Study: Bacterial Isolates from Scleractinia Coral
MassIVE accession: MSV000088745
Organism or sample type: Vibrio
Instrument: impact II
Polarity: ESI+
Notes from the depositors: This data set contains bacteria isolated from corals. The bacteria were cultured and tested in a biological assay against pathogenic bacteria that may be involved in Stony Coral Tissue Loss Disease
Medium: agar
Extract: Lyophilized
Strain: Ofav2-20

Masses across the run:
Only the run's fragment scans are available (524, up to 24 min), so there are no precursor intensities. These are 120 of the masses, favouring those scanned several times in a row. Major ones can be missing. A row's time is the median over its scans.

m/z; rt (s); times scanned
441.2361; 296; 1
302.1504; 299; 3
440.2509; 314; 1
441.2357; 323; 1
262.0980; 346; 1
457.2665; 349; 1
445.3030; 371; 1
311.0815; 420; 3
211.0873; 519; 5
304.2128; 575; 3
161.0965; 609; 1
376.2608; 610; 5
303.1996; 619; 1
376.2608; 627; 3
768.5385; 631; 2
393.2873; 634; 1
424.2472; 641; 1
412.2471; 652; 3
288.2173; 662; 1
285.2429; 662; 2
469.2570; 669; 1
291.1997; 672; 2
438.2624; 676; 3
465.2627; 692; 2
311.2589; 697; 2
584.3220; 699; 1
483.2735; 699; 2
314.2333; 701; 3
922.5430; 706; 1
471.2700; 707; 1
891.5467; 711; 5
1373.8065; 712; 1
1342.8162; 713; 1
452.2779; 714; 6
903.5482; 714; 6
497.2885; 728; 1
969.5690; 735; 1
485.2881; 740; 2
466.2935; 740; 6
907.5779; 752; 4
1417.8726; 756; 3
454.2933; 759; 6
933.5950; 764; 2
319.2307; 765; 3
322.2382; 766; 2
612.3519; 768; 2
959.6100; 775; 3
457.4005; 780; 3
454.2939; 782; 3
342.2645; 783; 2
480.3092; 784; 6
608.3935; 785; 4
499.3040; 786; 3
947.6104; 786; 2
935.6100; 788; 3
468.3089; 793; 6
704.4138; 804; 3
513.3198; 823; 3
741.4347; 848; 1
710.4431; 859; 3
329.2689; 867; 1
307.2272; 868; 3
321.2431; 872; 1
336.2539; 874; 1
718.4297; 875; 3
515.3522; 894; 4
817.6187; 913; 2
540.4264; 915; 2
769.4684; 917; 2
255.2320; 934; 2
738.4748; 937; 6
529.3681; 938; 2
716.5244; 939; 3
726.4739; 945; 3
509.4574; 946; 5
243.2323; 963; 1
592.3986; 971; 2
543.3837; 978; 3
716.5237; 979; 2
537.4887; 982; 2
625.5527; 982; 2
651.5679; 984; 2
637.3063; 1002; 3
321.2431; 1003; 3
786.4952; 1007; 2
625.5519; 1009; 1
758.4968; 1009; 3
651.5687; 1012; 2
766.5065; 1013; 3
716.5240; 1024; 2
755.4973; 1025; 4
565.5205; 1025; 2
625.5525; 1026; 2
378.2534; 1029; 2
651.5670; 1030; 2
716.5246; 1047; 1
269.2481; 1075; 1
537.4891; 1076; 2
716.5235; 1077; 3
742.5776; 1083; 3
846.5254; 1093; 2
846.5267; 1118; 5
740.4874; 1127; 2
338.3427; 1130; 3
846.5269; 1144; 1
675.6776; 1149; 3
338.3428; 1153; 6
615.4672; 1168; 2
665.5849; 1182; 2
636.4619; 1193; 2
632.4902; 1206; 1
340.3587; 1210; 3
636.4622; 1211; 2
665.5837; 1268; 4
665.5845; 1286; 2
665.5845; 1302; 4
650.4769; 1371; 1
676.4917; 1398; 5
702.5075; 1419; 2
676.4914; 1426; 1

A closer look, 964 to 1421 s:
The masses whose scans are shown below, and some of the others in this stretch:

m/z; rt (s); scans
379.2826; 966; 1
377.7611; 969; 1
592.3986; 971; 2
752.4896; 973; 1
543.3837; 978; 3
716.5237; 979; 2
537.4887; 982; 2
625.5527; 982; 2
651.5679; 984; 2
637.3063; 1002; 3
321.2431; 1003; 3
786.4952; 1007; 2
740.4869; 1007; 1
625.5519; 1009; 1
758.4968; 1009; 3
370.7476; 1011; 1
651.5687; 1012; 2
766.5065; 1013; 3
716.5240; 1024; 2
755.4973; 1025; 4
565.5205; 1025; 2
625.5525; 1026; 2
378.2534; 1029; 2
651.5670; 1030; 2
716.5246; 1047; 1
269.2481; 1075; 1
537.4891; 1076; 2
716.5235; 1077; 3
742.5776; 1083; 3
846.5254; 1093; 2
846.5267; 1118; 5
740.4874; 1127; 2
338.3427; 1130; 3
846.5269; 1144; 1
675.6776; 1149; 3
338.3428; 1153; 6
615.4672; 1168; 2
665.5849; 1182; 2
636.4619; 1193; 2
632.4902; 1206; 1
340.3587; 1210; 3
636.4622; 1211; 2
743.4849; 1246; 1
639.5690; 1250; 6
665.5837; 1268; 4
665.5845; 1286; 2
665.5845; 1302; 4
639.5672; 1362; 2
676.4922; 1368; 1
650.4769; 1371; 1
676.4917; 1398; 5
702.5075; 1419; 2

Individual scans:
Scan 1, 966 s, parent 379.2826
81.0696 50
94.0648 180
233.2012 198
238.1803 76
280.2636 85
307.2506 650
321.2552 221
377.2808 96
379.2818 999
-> The ion is C21H40NaO4+. Another ion of the same compound would help confirm this. Much of the strong signal is not assigned to this ion.

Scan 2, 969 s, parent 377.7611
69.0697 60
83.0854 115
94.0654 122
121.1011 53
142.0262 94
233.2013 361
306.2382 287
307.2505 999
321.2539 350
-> Small ions: 121.1011 C9H13+, 94.0654 C6H8N+, 83.0854 C6H11+, 69.0697 C5H9+.

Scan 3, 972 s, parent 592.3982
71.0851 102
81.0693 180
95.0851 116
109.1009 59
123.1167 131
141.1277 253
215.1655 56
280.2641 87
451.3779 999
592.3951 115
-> phosphatidylethanolamine; PE 25:1; C30H58NO8P; [M+H]+. Only the total of carbons and double bonds is known.
Annotated peaks: 71.0851 = C5H11+ | 81.0693 = C6H9+ | 95.0851 = C7H11+ | 109.1009 = C8H13+ | 123.1167 = C9H15+ | 141.1277 = C9H17O+ | 280.2641 = C18H34NO+ | 451.3779 = C28H51O4+ | 592.3951 = precursor

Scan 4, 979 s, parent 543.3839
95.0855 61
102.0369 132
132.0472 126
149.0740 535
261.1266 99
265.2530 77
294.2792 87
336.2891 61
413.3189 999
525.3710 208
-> C29H55N2O5S+; most likely C29H54N2O5S as [M+H]+. No structure assigned. Likely class: Fatty Acyls.
Structure candidates for C29H54N2O5S [M+H]+, most likely first: CCCCCCCCC=CCCCCCCCC(=O)SCCNC(=O)CCNC(=O)C(O)C(C)(C)CO (in silico), p=0.17 | not listed, p=0.83
Annotated peaks: 95.0855 = C7H11+ | 102.0369 = C4H8NS+ | 132.0472 = C5H10NOS+ | 149.0740 = C5H13N2OS+ | 265.2530 = C18H33O+ | 294.2792 = C19H36NO+ | 336.2891 = C21H38NO2+ | 413.3189 = C23H45N2O2S+ | 525.3710 = C29H53N2O4S+

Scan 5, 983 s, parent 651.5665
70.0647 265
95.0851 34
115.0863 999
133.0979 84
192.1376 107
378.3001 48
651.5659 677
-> Tentatively CCCCCCCCC=CCCCCCCCCCCCC(=O)OC(CCCCC)CCCCCC(=O)NC(CCCN)C(=O)O or a related isomer (C39H74N2O5, [M+H]+).
Annotated peaks: 70.0647 = C4H8N+ | 115.0863 = C5H11N2O+ | 133.0979 = C5H13N2O2+ | 192.1376 = C12H18NO+ | 378.3001 = C23H40NO3+ | 651.5659 = precursor

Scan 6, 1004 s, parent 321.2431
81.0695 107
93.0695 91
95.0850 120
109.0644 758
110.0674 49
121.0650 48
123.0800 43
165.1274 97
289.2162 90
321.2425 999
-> The ion is C20H33O3+.
Annotated peaks: 81.0695 = C6H9+ | 93.0695 = C7H9+ | 95.0850 = C7H11+ | 109.0644 = C7H9O+ | 121.0650 = C8H9O+ | 123.0800 = C8H11O+ | 165.1274 = C11H17O+ | 289.2162 = C19H29O2+ | 321.2425 = precursor

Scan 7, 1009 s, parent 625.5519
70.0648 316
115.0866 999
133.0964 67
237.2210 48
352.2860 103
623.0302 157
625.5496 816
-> C37H73N2O5+; most likely C37H72N2O5 as [M+H]+. No structure assigned. Likely class: Carboxylic acids and derivatives.
Structure candidates for C37H72N2O5 [M+H]+, most likely first: CCCCCCCCCCCCCCCC(=O)OC(CCCCCCCCCCCCC)CC(=O)NC(CCCN)C(=O)O, p=0.20 | CCCCCCCCCCCCCCCC(=O)OC(CCCCCCCC)CCCCCCC(=O)NC(CCCN)C(=O)O, p=0.05 | not listed, p=0.75
Annotated peaks: 70.0648 = C4H8N+ | 115.0866 = C5H11N2O+ | 133.0964 = C5H13N2O2+ | 237.2210 = C16H29O+ | 625.5496 = precursor

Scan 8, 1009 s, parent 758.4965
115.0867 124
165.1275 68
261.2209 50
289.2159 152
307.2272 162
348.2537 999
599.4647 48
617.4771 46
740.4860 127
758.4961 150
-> Tentatively CCC=CCC=CCC=CCCCCCCCC(=O)NC(COP(=O)(O)OCC(O)COC(=O)CCCCCCCCCCCCCCC)C(=O)O or a related isomer (C40H72NO10P, [M+H]+). Likely class: Glycerophospholipids.
Annotated peaks: 165.1275 = C11H17O+ | 261.2209 = C18H29O+ | 289.2159 = C19H29O2+ | 307.2272 = C19H31O3+ | 348.2537 = C21H34NO3+ | 617.4771 = C38H65O6+ | 740.4860 = C40H71NO9P+ | 758.4961 = precursor

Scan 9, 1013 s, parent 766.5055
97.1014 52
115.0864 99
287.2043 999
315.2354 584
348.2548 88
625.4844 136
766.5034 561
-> Losses from the precursor: C2H8NO4P to 625.4844. Small ions: 115.0864 C5H11N2O+, 97.1014 C7H13+.

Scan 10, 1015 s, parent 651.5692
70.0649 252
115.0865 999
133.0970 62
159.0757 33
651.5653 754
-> Tentatively CCCCCCCCC=CCCCCCCCCCCCC(=O)OC(CCCCC)CCCCCC(=O)NC(CCCN)C(=O)O or a related isomer (C39H74N2O5, [M+H]+). Likely class: Carboxylic acids and derivatives.
Annotated peaks: 70.0649 = C4H8N+ | 115.0865 = C5H11N2O+ | 133.0970 = C5H13N2O2+ | 651.5653 = precursor

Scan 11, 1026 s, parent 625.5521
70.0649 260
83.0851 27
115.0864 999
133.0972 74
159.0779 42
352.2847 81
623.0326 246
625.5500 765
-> C37H73N2O5+; most likely C37H72N2O5 as [M+H]+. No structure assigned.
Structure candidates for C37H72N2O5 [M+H]+, most likely first: CCCCCCCCCCCCCCCC(=O)OC(CCCCCCCCCCCCC)CC(=O)NC(CCCN)C(=O)O, p=0.20 | CCCCCCCCCCCCCCCC(=O)OC(CCCCCCCC)CCCCCCC(=O)NC(CCCN)C(=O)O, p=0.05 | not listed, p=0.75
Annotated peaks: 70.0649 = C4H8N+ | 115.0864 = C5H11N2O+ | 133.0972 = C5H13N2O2+ | 352.2847 = C21H38NO3+ | 625.5500 = precursor

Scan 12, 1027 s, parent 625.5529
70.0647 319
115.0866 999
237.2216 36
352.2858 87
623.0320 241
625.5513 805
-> C37H73N2O5+; most likely C37H72N2O5 as [M+H]+. No structure assigned.
Structure candidates for C37H72N2O5 [M+H]+, most likely first: 5-amino-2-(9-decanoyloxydocosanoylamino)pentanoic acid, CCCCCCCCCCCCCC(CCCCCCCC(=O)NC(CCCN)C(=O)O)OC(=O)CCCCCCCCC, p=0.22 | 5-amino-2-(9-undecanoyloxyhenicosanoylamino)pentanoic acid, CCCCCCCCCCCCC(CCCCCCCC(=O)NC(CCCN)C(=O)O)OC(=O)CCCCCCCCCC, p=0.09 | 5-amino-2-(9-dodecanoyloxyicosanoylamino)pentanoic acid, CCCCCCCCCCCC(=O)OC(CCCCCCCCCCC)CCCCCCCC(=O)NC(CCCN)C(=O)O, p=0.09 | CCCCCCCCCCCCCC(=O)OC(CCCCCCCCC)CCCCCCCC(=O)NC(CCCN)C(=O)O, p=0.07 | 5-amino-2-(9-tridecanoyloxynonadecanoylamino)pentanoic acid, CCCCCCCCCCCCC(=O)OC(CCCCCCCCCC)CCCCCCCC(=O)NC(CCCN)C(=O)O, p=0.07 | not listed, p=0.46
Annotated peaks: 70.0647 = C4H8N+ | 115.0866 = C5H11N2O+ | 625.5513 = precursor

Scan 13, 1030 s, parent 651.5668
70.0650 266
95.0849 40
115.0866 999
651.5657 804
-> Tentatively CCCCCCCCC=CCCCCCCCCCCCC(=O)OC(CCCCC)CCCCCC(=O)NC(CCCN)C(=O)O or a related isomer (C39H74N2O5, [M+H]+).
Annotated peaks: 70.0650 = C4H8N+ | 95.0849 = C7H11+ | 115.0866 = C5H11N2O+ | 651.5657 = precursor

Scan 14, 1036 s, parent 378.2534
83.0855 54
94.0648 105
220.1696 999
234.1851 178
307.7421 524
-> Small ions: 94.0648 C6H8N+, 83.0855 C6H11+.

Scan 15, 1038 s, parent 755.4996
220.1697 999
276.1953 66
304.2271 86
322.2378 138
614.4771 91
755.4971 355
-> Ranked ion formulas (unconfirmed): C47H67N2O6+ 0.16.

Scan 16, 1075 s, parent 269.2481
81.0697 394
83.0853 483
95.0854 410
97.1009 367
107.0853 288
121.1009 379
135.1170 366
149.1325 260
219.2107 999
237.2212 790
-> The ion is C17H33O2+. Likely class: Fatty Acyls. May be an in-source fragment.
Annotated peaks: 81.0697 = C6H9+ | 83.0853 = C6H11+ | 95.0854 = C7H11+ | 97.1009 = C7H13+ | 107.0853 = C8H11+ | 121.1009 = C9H13+ | 135.1170 = C10H15+ | 219.2107 = C16H27+ | 237.2212 = C16H29O+

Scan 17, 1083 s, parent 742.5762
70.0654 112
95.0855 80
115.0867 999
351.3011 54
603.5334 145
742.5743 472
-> Small ions: 115.0867 C5H11N2O+, 95.0855 C7H11+, 70.0654 C4H8N+.

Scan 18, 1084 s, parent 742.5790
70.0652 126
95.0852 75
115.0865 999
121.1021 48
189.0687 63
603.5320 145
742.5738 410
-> Small ions: 115.0865 C5H11N2O+, 95.0852 C7H11+, 70.0652 C4H8N+.

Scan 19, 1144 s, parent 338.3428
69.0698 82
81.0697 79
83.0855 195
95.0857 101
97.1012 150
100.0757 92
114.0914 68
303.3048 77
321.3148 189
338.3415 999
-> Tentative: FA 22:1 amide (C22H43NO, [M+H]+). The chain is known only by its carbons and double bonds.
Annotated peaks: 69.0698 = C5H9+ | 81.0697 = C6H9+ | 83.0855 = C6H11+ | 95.0857 = C7H11+ | 97.1012 = C7H13+ | 100.0757 = C5H10NO+ | 114.0914 = C6H12NO+ | 303.3048 = C22H39+ | 321.3148 = C22H41O+ | 338.3415 = precursor

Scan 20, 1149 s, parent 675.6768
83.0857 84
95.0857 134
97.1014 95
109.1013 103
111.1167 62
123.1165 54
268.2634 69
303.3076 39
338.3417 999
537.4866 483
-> Appears at about the same time as scan 19, and together they fit one molecule, C22H43NO, as [M+H]+ there and [2M+H]+ here. So this ion is probably C44H87N2O2+.
Annotated peaks: 83.0857 = C6H11+ | 95.0857 = C7H11+ | 97.1014 = C7H13+ | 109.1013 = C8H13+ | 111.1167 = C8H15+ | 123.1165 = C9H15+ | 268.2634 = C17H34NO+ | 338.3417 = C22H44NO+

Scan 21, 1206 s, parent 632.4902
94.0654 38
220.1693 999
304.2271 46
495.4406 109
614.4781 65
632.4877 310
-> Best formula C38H65NO6 as [M+H]+; not identified further.
Annotated peaks: 220.1693 = C14H22NO+ | 304.2271 = C19H30NO2+ | 495.4406 = C31H59O4+ | 614.4781 = C38H64NO5+ | 632.4877 = precursor

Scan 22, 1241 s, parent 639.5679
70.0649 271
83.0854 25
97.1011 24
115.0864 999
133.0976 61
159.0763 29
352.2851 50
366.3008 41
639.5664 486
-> The ion is C38H75N2O5+.
Annotated peaks: 70.0649 = C4H8N+ | 115.0864 = C5H11N2O+ | 133.0976 = C5H13N2O2+ | 352.2851 = C21H38NO3+ | 366.3008 = C22H40NO3+ | 639.5664 = precursor

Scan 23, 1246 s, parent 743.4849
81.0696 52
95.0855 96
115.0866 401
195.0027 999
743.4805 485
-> Tentative composition C38H73NaO10P+.
Annotated peaks: 81.0696 = C6H9+ | 95.0855 = C7H11+ | 195.0027 = C3H9NaO6P+ | 743.4805 = precursor

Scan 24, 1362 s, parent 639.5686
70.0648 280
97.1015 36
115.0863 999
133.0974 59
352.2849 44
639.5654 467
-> C38H75N2O5+; most likely C38H74N2O5 as [M+H]+. No structure assigned.
Structure candidates for C38H74N2O5 [M+H]+, most likely first: CCCCCCCCCCCCCCCCC(=O)OC(CCCCCCCCCCCCC)CC(=O)NC(CCCN)C(=O)O (in silico), p=0.08 | CCCCCCCCCCCCCCCCC(=O)OC(CCCCCCCC)CCCCCCC(=O)NC(CCCN)C(=O)O, p=0.03 | CC(C)CCCCCCCCCCCCCC(=O)OC(CCCCCCCCCCC(C)C)CC(=O)NC(CCCN)C(=O)O (in silico), p=0.03 | not listed, p=0.86
Annotated peaks: 70.0648 = C4H8N+ | 115.0863 = C5H11N2O+ | 133.0974 = C5H13N2O2+ | 352.2849 = C21H38NO3+ | 639.5654 = precursor

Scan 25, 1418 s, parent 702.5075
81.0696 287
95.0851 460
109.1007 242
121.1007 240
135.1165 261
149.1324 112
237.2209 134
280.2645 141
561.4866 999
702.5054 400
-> phosphatidylethanolamine; PE 33:2; C38H72NO8P; [M+H]+.
Annotated peaks: 81.0696 = C6H9+ | 95.0851 = C7H11+ | 109.1007 = C8H13+ | 121.1007 = C9H13+ | 135.1165 = C10H15+ | 149.1324 = C11H17+ | 237.2209 = C16H29O+ | 561.4866 = C36H65O4+ | 702.5054 = precursor

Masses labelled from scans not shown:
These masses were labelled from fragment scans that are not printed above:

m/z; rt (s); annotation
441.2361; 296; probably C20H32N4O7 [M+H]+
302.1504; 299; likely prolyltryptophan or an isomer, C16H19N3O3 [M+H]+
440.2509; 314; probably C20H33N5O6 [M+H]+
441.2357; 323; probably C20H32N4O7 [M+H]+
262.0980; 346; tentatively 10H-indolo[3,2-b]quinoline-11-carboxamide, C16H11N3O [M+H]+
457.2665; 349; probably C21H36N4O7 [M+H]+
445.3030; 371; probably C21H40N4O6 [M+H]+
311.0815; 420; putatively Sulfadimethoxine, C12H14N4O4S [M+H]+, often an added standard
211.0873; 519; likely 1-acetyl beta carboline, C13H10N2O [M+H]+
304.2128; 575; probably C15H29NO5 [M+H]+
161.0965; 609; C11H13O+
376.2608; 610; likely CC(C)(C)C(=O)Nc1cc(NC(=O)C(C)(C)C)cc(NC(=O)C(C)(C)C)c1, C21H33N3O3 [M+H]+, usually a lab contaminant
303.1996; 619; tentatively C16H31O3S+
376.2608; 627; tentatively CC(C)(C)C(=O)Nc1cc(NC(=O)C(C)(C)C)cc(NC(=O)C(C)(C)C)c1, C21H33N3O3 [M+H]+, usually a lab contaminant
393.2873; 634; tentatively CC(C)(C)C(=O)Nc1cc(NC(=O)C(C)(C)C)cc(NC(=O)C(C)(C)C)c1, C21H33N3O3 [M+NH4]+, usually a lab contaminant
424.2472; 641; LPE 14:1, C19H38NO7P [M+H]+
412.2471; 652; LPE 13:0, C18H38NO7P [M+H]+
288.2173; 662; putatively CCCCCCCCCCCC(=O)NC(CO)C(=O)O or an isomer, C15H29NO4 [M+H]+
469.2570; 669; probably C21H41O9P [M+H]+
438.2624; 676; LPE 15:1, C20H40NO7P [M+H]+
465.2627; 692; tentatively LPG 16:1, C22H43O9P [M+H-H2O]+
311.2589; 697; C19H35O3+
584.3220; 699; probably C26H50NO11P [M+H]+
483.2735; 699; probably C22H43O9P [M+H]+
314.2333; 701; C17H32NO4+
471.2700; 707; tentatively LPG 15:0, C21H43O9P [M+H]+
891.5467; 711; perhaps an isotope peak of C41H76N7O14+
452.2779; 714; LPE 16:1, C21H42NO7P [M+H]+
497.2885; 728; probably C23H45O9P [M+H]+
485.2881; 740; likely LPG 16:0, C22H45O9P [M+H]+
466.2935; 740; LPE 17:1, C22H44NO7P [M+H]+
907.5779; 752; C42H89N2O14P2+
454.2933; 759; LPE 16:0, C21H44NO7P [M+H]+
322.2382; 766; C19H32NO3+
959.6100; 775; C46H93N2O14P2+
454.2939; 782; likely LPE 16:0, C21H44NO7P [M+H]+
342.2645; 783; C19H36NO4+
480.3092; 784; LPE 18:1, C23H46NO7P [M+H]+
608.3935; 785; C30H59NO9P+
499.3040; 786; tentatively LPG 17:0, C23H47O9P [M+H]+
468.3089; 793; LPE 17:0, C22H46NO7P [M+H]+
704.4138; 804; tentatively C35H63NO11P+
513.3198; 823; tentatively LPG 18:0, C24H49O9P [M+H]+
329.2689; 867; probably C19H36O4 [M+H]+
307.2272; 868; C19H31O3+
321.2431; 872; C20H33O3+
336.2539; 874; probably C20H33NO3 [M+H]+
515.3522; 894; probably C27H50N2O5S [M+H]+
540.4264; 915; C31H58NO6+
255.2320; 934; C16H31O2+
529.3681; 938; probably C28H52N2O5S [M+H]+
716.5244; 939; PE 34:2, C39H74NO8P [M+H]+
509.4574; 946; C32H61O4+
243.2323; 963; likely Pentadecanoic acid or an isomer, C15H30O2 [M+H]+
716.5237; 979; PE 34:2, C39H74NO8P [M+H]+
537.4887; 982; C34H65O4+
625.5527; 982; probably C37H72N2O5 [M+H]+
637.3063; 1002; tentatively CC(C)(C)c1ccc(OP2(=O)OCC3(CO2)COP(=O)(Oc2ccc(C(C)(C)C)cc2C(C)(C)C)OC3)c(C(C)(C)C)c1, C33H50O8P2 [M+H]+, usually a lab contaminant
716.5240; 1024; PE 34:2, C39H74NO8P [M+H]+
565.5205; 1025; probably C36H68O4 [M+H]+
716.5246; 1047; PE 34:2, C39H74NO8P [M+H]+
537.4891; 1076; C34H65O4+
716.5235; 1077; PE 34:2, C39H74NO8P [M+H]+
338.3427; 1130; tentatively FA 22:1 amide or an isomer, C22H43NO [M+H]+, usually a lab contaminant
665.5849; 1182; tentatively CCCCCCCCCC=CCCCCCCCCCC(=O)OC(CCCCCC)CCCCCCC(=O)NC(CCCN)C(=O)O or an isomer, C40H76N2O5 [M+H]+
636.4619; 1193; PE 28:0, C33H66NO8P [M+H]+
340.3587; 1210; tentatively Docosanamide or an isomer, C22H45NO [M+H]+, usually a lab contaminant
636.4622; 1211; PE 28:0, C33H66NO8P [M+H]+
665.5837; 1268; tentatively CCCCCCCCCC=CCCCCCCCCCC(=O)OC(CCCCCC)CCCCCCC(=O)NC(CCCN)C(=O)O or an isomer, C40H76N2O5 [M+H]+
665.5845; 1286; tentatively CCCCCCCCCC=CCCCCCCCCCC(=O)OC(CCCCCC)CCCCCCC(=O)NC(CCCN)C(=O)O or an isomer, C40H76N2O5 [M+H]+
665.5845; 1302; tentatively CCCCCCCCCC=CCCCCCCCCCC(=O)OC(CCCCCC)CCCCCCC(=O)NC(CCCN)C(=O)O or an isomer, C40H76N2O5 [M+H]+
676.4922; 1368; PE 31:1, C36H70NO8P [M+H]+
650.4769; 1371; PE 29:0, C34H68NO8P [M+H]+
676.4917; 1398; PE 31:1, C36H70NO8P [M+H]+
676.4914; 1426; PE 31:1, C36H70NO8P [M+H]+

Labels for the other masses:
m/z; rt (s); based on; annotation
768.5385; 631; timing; probably [2M+NH4]+ of the molecule that gives 376.2608 (C21H33N3O3), usually a lab contaminant
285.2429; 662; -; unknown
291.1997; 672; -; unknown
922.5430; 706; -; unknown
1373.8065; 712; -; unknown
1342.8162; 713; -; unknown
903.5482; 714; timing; probably [2M+H]+ of the molecule that gives 452.2779 (LPE 16:1)
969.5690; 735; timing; probably [2M+H]+ of the molecule that gives 485.2881 (likely LPG 16:0)
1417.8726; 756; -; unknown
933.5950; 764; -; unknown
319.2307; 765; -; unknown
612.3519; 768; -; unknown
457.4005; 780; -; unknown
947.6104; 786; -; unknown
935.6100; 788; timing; probably [2M+H]+ of the molecule that gives 468.3089 (LPE 17:0)
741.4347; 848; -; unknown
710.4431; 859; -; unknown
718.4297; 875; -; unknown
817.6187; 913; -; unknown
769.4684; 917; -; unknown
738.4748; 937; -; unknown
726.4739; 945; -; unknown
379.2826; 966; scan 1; probably C21H40NaO4+ (the spectrum may be mixed)
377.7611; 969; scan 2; unknown
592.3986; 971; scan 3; PE 25:1, C30H58NO8P [M+H]+
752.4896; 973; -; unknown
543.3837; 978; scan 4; probably C29H54N2O5S [M+H]+
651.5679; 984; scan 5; tentatively CCCCCCCCC=CCCCCCCCCCCCC(=O)OC(CCCCC)CCCCCC(=O)NC(CCCN)C(=O)O or an isomer, C39H74N2O5 [M+H]+
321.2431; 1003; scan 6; C20H33O3+
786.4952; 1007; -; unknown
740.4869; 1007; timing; probably [M+H-H2O]+ of the molecule that gives 758.4968 (C40H72NO10P)
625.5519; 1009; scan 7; probably C37H72N2O5 [M+H]+
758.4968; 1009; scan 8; tentatively CCC=CCC=CCC=CCCCCCCCC(=O)NC(COP(=O)(O)OCC(O)COC(=O)CCCCCCCCCCCCCCC)C(=O)O or an isomer, C40H72NO10P [M+H]+
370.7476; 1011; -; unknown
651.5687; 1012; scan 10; tentatively CCCCCCCCC=CCCCCCCCCCCCC(=O)OC(CCCCC)CCCCCC(=O)NC(CCCN)C(=O)O or an isomer, C39H74N2O5 [M+H]+
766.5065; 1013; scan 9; unknown
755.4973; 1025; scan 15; unknown
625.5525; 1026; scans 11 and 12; probably C37H72N2O5 [M+H]+
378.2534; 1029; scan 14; unknown
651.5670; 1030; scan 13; tentatively CCCCCCCCC=CCCCCCCCCCCCC(=O)OC(CCCCC)CCCCCC(=O)NC(CCCN)C(=O)O or an isomer, C39H74N2O5 [M+H]+
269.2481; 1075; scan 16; C17H33O2+
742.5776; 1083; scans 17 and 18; unknown
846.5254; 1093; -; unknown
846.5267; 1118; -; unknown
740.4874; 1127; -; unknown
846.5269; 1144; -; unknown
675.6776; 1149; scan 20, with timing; probably [2M+H]+ of the molecule that gives 338.3428 (tentatively FA 22:1 amide or an isomer), usually a lab contaminant
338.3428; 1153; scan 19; tentatively FA 22:1 amide or an isomer, C22H43NO [M+H]+, usually a lab contaminant
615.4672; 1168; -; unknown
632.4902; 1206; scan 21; probably C38H65NO6 [M+H]+
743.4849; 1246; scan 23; tentatively C38H73NaO10P+
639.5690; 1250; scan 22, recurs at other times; C38H75N2O5+ (perhaps background, or a peak's tail)
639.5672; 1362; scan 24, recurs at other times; probably C38H74N2O5 [M+H]+ (perhaps background, or a peak's tail)
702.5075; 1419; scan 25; PE 33:2, C38H72NO8P [M+H]+

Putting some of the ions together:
- At 627 s, 2 masses probably come from one molecule, tentatively CC(C)(C)C(=O)Nc1cc(NC(=O)C(C)(C)C)cc(NC(=O)C(C)(C)C)c1 (C21H33N3O3), usually a lab contaminant: 376.2608 [M+H]+ and 768.5385 [2M+NH4]+.
- At 714 s, 2 masses probably come from one molecule, LPE 16:1 (C21H42NO7P): 452.2779 [M+H]+ and 903.5482 [2M+H]+.
- At 740 s, 2 masses probably come from one molecule, likely LPG 16:0 (C22H45O9P): 485.2881 [M+H]+ and 969.5690 [2M+H]+.
- At 793 s, 2 masses probably come from one molecule, LPE 17:0 (C22H46NO7P): 468.3089 [M+H]+ and 935.6100 [2M+H]+.
- At 1009 s, 2 masses probably come from one molecule, tentatively CCC=CCC=CCC=CCCCCCCCC(=O)NC(COP(=O)(O)OCC(O)COC(=O)CCCCCCCCCCCCCCC)C(=O)O or an isomer (C40H72NO10P): 758.4968 [M+H]+ and 740.4869 [M+H-H2O]+.
- At 1153 s, 2 masses probably come from one molecule, tentatively FA 22:1 amide or an isomer (C22H43NO), usually a lab contaminant: 338.3428 [M+H]+ and 675.6776 [2M+H]+.